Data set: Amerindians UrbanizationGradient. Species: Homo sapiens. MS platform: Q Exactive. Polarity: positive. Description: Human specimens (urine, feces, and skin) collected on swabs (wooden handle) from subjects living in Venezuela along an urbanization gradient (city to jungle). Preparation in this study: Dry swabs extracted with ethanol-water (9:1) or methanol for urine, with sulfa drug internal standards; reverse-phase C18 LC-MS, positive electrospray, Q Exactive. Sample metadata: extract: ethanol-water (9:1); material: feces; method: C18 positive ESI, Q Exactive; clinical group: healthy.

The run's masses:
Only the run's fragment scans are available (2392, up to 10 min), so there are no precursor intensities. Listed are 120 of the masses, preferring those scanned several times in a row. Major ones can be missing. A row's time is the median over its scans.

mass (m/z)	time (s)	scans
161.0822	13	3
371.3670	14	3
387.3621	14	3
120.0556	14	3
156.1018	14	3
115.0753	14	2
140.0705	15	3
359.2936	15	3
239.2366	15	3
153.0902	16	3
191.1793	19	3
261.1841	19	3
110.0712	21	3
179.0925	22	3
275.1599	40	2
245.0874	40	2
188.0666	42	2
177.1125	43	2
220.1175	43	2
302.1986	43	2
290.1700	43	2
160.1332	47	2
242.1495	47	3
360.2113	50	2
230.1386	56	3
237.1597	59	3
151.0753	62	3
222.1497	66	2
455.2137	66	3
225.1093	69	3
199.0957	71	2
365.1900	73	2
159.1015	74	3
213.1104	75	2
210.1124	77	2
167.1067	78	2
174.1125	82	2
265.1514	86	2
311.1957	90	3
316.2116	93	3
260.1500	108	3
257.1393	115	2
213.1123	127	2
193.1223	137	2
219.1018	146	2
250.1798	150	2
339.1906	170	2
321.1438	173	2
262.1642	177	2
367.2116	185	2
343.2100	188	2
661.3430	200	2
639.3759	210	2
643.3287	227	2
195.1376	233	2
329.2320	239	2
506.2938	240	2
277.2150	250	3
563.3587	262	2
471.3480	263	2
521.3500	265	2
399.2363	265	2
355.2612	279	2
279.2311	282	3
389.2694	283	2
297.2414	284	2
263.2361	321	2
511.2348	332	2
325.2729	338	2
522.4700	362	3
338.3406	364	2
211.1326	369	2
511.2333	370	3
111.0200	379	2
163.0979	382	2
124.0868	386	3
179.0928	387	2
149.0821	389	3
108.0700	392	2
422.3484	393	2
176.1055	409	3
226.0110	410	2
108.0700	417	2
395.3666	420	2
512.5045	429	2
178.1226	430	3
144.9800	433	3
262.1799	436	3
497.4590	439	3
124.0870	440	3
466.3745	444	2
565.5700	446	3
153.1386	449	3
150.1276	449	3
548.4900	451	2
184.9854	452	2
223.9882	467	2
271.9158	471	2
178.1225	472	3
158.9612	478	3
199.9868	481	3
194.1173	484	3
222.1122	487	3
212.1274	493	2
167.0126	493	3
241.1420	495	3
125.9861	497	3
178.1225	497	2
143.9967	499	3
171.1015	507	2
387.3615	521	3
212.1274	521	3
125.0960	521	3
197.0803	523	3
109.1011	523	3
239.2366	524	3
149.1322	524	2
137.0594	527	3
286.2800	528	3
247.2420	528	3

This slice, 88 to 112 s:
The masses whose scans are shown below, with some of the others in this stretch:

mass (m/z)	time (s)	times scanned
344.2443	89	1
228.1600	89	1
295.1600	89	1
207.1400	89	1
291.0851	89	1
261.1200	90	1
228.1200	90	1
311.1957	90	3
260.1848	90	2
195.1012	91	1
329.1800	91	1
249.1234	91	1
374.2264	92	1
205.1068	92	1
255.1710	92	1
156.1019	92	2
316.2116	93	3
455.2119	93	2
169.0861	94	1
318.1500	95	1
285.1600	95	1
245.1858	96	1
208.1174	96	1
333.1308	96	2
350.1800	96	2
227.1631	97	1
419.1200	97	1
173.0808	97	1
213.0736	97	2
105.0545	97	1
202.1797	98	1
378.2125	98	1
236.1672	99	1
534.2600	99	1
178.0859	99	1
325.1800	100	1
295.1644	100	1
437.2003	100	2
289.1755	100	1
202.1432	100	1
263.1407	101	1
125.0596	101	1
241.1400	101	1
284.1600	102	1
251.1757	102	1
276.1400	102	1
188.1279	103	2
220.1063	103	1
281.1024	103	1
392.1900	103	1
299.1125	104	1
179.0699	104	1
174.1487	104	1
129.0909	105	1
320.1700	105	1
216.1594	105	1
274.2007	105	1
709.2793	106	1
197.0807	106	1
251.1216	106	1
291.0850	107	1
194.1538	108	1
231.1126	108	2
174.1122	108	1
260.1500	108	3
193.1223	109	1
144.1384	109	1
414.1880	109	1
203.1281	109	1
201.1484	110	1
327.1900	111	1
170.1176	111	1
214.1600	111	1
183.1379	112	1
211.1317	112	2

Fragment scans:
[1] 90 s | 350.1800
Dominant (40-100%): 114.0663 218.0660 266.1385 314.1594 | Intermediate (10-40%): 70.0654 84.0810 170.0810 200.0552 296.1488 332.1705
C15H28NO8+; most likely C15H27NO8 as [M+H]+. No structure assigned. Confidence 0.95.

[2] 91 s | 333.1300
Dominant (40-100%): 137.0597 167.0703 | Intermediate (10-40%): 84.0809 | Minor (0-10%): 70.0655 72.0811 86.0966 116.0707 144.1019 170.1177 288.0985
The ion at 167.0703 would be the monomer if this is a proton-bound dimer. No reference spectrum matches. Ranked ion formulas (unconfirmed): C13H21N2O8+, score 0.16. Small ions: 86.0966 C5H12N+, 84.0809 C5H10N+, 72.0811 C4H10N+, 70.0655 C4H8N+.

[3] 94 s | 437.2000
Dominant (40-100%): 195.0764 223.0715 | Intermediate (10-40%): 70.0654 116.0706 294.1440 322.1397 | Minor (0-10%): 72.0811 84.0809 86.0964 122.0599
Best ion formula, uncertain: C20H29N4O7+. Confidence 0.58.

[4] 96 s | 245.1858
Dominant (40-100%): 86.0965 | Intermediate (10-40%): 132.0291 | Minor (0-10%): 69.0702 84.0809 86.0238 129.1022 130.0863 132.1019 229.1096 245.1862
Formula C12H24N2O3, ion [M+H]+. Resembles Leucylleucine (CC(C)CC(NC(=O)C(N)CC(C)C)C(=O)O) but not peak for peak; possibly an isomer. The isomer H-Leu-Ile-OH (CCC(C)C(NC(=O)C(N)CC(C)C)C(=O)O) fits about as well.

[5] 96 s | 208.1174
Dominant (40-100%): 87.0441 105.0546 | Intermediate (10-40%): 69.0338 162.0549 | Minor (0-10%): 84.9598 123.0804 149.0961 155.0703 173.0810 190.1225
C8H18NO5+; most likely C8H14O5 as [M+NH4]+. No structure assigned. Confidence 0.97.
Candidates for C8H14O5 [M+NH4]+, with the chance of each:
CC(O)CC(=O)OC(C)CC(=O)O, p=0.18
4-hydroxybutanoyl 3-hydroxybutanoate, CC(O)CC(=O)OC(=O)CCCO, p=0.03
something else, p=0.79

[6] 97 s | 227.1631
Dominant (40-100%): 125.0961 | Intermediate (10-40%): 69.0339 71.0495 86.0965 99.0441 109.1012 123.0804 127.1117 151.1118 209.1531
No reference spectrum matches. No confident formula. Neutral losses: H2O to 209.1531. Small ions: 109.1012 C8H13+.

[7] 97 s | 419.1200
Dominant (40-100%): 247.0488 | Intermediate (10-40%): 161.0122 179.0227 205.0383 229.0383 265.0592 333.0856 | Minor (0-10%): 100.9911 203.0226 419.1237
Likely metal adduct ion. Confidence 0.65.

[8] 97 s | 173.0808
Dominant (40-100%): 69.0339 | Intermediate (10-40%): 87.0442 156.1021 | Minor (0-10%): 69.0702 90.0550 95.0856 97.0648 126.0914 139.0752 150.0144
Appears at about the same time as scan 5, and the two masses fit one molecule, C8H14O5, as [M+NH4]+ there and [M+H-H2O]+ here. The ion is then C8H13O4+.

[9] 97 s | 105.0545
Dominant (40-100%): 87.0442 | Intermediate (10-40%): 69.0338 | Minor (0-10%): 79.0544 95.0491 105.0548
C4H9O3+; most likely C4H8O3 as [M+H]+. No structure assigned. Confidence 0.73.

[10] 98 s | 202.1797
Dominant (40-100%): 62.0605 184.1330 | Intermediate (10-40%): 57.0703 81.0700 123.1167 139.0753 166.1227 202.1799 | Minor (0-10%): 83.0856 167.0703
C11H24NO2+; most likely C11H23NO2 as [M+H]+. No structure assigned. Confidence 0.90.
Candidates for C11H23NO2 [M+H]+, with the chance of each:
N-(2-hydroxyethyl)nonanamide, CCCCCCCCC(=O)NCCO, p=0.39
N-(2-hydroxyethyl)-7-methyloctanamide, CC(C)CCCCCC(=O)NCCO, p=0.06
4-Hydroxy-1-(2-hydroxyethyl)-2,2,6,6-tetramethylpiperidine, CC1(C)CC(O)CC(C)(C)N1CCO, p=0.04
something else, p=0.51

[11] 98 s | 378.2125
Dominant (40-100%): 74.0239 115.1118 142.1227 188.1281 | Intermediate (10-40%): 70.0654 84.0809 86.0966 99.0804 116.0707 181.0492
Best ion formula, uncertain: C17H32NO8+. This ion alone may not settle the call. Confidence 0.50.

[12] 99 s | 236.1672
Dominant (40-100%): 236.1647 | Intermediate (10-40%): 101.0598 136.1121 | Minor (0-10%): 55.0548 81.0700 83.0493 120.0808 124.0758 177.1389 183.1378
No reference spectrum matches. Ranked ion formulas (unconfirmed): C11H26NO2S+, score 0.68. Top candidate: [M+H]+ of C11H25NO2S.

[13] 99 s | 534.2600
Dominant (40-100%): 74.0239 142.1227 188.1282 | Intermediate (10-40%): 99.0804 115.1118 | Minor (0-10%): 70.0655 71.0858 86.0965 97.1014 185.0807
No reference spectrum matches. No confident formula. Small ions: 74.0239 C2H4NO2+, 71.0858 C5H11+, 70.0655 C4H8N+.

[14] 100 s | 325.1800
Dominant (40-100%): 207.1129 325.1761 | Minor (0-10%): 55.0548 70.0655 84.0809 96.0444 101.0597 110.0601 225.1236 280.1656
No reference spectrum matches. No confident formula. Small ions: 84.0809 C5H10N+, 70.0655 C4H8N+, 55.0548 C4H7+. Possible markers: 70.0655 (proline immonium).

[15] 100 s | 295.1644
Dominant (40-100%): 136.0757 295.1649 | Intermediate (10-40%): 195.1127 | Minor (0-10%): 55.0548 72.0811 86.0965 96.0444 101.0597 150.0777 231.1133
C15H23N2O4+; most likely C15H22N2O4 as [M+H]+. No structure assigned. Confidence 0.92. Likely class: Carboxylic acids and derivatives.
Candidates for C15H22N2O4 [M+H]+, with the chance of each:
H-Tyr-Ile-OH, CCC(C)C(NC(=O)C(N)Cc1ccc(O)cc1)C(=O)O, p=0.15
H-Tyr-Leu-OH, CC(C)CC(NC(=O)C(N)Cc1ccc(O)cc1)C(=O)O, p=0.09
something else, p=0.76

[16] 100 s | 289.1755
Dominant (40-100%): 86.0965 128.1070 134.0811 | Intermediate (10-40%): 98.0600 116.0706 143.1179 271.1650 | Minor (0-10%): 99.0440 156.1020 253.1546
C13H25N2O5+; most likely C13H24N2O5 as [M+H]+. No structure assigned. Confidence 0.99.

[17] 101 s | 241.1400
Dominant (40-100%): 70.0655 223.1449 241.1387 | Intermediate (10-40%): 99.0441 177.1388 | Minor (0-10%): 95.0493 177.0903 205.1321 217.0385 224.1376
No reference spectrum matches. No confident formula.

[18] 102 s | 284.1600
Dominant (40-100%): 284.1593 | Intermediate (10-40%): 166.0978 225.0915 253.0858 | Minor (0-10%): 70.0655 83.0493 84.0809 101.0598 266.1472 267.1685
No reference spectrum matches. No confident formula. Small ions: 84.0809 C5H10N+, 70.0655 C4H8N+. Possible markers: 84.0809 (lysine or pipecolate immonium), 70.0655 (proline immonium).

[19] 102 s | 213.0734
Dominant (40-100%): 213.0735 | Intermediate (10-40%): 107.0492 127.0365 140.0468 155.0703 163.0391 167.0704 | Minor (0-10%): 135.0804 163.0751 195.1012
Appears at about the same time as scan 5, and together they fit one molecule, C8H14O5, as [M+NH4]+ there and [M+Na]+ here. The ion is then C8H14NaO5+.

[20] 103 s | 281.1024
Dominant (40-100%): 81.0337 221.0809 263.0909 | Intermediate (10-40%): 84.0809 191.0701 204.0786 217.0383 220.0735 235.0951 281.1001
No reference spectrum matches. No confident formula. Neutral losses: H2O to 263.0909, C2H4O2 to 221.0809. Small ions: 84.0809 C5H10N+. Possible markers: 84.0809 (lysine or pipecolate immonium).

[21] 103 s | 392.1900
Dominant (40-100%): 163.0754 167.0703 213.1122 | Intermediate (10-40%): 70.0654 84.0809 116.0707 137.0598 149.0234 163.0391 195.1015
[M+NH4]+ of C17H26O9; a weak lead is Dihydrosyringin, COc1cc(CCCO)cc(OC)c1OC1OC(CO)C(O)C(O)C1O or something close to it. Confidence 0.58.

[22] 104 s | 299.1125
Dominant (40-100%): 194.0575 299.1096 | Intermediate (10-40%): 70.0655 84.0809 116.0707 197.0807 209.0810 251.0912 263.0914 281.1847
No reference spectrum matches. No confident formula. Neutral losses: 2 H2O to 263.0914. Small ions: 116.0707 C5H10NO2+, 84.0809 C5H10N+, 70.0655 C4H8N+. Possible markers: 84.0809 (lysine or pipecolate immonium), 70.0655 (proline immonium).

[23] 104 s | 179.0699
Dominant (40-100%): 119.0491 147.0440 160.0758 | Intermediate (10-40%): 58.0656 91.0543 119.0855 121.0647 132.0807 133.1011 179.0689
The ion is C10H11O3+. A better scan would help confirm this. Confidence 0.98.

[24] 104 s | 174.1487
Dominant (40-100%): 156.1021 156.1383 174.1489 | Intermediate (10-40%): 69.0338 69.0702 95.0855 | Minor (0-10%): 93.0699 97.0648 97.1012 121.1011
The ion is C9H20NO2+. Confidence 1.00.
Candidates for C9H19NO2 [M+H]+, with the chance of each:
9-aminononanoic acid, NCCCCCCCCC(=O)O, p=0.20
something else, p=0.80

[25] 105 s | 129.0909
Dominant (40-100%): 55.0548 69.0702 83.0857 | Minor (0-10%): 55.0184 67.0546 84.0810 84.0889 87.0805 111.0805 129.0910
C7H13O2+; most likely C7H12O2 as [M+H]+. No structure assigned. Confidence 0.94. Likely class: Lactones.
Candidates for C7H12O2 [M+H]+, with the chance of each:
CCC1CCCC(=O)O1, p=0.04
4-butan-2-yloxetan-2-one, CCC(C)C1CC(=O)O1, p=0.04
CC1CCC(=O)OC1C, p=0.04
something else, p=0.88

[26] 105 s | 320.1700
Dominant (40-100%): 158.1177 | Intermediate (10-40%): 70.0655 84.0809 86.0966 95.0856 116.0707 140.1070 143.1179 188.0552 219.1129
Best ion formula, uncertain: C14H26NO7+. Confidence 0.53.

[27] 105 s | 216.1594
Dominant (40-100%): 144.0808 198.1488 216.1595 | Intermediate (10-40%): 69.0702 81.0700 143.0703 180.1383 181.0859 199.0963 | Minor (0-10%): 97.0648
C11H22NO3+; most likely C11H21NO3 as [M+H]+. No structure assigned. Confidence 0.90.

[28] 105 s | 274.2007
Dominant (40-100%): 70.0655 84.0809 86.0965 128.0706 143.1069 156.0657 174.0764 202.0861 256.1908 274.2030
C14H28NO4+; most likely C14H27NO4 as [M+H]+. No structure assigned. Confidence 0.71.
Candidates for C14H27NO4 [M+H]+, with the chance of each:
CCCCCC(C)(O)C(O)C1NC(=O)OCC1(C)C, p=0.07
CCCC(O)(CCC)C(O)C1NC(=O)OCC1(C)C, p=0.04
something else, p=0.89

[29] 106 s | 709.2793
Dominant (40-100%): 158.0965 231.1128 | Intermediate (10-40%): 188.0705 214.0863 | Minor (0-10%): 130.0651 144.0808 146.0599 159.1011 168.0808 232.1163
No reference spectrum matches. No confident formula. Small ions: 158.0965 C11H12N+, 144.0808 C10H10N+, 130.0651 C9H8N+.

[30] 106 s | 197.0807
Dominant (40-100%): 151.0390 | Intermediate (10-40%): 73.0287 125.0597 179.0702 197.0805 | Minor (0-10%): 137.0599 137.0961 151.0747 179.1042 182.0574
The ion is C10H13O4+. Confidence 1.00.

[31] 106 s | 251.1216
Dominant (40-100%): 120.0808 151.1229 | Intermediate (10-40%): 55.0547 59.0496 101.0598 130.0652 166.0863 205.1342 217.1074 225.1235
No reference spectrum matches. No confident formula. Small ions: 151.1229 C9H15N2+, 130.0652 C9H8N+, 120.0808 C8H10N+, 59.0496 C3H7O+, 55.0547 C4H7+. Possible markers: 130.0652 (indole methylene), 120.0808 (phenylalanine immonium).

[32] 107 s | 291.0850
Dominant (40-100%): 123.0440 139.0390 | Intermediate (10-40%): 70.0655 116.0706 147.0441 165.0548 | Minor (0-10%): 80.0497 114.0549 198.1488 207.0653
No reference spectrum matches. No confident formula. Small ions: 116.0706 C5H10NO2+, 114.0549 C5H8NO2+, 80.0497 C5H6N+, 70.0655 C4H8N+.

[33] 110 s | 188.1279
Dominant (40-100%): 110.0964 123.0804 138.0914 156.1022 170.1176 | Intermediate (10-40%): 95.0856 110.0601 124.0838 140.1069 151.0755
C9H18NO3+; most likely C9H17NO3 as [M+H]+. No structure assigned. Confidence 0.76.

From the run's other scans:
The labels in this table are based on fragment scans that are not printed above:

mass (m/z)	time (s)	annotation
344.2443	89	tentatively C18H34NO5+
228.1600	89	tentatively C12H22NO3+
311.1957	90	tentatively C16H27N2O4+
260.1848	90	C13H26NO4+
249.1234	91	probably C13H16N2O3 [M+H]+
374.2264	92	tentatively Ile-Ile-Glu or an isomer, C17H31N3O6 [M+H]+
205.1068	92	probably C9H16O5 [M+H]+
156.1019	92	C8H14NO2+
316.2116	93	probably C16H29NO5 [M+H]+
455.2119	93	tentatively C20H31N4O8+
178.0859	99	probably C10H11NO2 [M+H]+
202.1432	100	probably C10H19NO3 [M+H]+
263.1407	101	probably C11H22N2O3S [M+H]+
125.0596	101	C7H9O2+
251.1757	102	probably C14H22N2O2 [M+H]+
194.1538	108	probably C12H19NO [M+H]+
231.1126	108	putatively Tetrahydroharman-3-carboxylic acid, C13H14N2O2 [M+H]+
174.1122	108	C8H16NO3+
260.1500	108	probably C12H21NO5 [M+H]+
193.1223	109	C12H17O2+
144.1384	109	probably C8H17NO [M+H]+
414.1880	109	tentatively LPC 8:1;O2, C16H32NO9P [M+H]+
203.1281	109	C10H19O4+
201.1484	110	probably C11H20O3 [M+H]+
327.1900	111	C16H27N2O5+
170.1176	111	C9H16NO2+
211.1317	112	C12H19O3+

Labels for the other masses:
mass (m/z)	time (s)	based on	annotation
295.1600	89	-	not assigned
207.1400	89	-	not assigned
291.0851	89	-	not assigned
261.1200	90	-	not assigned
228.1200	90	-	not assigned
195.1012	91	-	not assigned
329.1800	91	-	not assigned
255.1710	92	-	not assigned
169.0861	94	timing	probably [M+H-2H2O]+ of the molecule that gives 205.1068 (C9H16O5)
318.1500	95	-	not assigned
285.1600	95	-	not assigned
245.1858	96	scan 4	tentatively Leucylleucine or an isomer, C12H24N2O3 [M+H]+
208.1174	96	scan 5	probably C8H14O5 [M+NH4]+
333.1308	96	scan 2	not assigned
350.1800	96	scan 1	probably C15H27NO8 [M+H]+
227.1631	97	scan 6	not assigned
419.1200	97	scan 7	probably a metal adduct ion
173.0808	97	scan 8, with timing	probably [M+H-H2O]+ of the molecule that gives 208.1174 (C8H14O5)
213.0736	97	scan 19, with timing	probably [M+Na]+ of the molecule that gives 208.1174 (C8H14O5)
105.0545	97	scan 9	probably C4H8O3 [M+H]+
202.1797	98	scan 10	probably C11H23NO2 [M+H]+
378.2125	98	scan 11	tentatively C17H32NO8+
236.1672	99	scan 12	not assigned
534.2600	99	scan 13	not assigned
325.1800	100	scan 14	not assigned
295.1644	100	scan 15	probably C15H22N2O4 [M+H]+
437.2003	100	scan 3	tentatively C20H29N4O7+
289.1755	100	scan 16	probably C13H24N2O5 [M+H]+
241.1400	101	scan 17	not assigned
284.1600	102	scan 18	not assigned
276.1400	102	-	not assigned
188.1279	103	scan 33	probably C9H17NO3 [M+H]+
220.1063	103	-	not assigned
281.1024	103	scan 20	not assigned
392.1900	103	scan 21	tentatively Dihydrosyringin or an isomer, C17H26O9 [M+NH4]+
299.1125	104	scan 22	not assigned
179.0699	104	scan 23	probably C10H11O3+
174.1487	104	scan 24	C9H20NO2+
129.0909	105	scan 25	probably C7H12O2 [M+H]+
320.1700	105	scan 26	tentatively C14H26NO7+
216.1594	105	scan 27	probably C11H21NO3 [M+H]+
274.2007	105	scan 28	probably C14H27NO4 [M+H]+
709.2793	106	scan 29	not assigned
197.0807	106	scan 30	C10H13O4+
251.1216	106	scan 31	not assigned
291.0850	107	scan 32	not assigned
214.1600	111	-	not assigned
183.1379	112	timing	probably [M+H-H2O]+ of the molecule that gives 201.1484 (C11H20O3)

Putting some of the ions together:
- At 92 s, 2 masses probably come from one molecule, C9H16O5: 205.1068 [M+H]+ and 169.0861 [M+H-2H2O]+.
- At 96 s, 3 masses probably come from one molecule, C8H14O5: 208.1174 [M+NH4]+, 213.0736 [M+Na]+ and 173.0808 [M+H-H2O]+.
- At 110 s, 2 masses probably come from one molecule, C11H20O3: 201.1484 [M+H]+ and 183.1379 [M+H-H2O]+.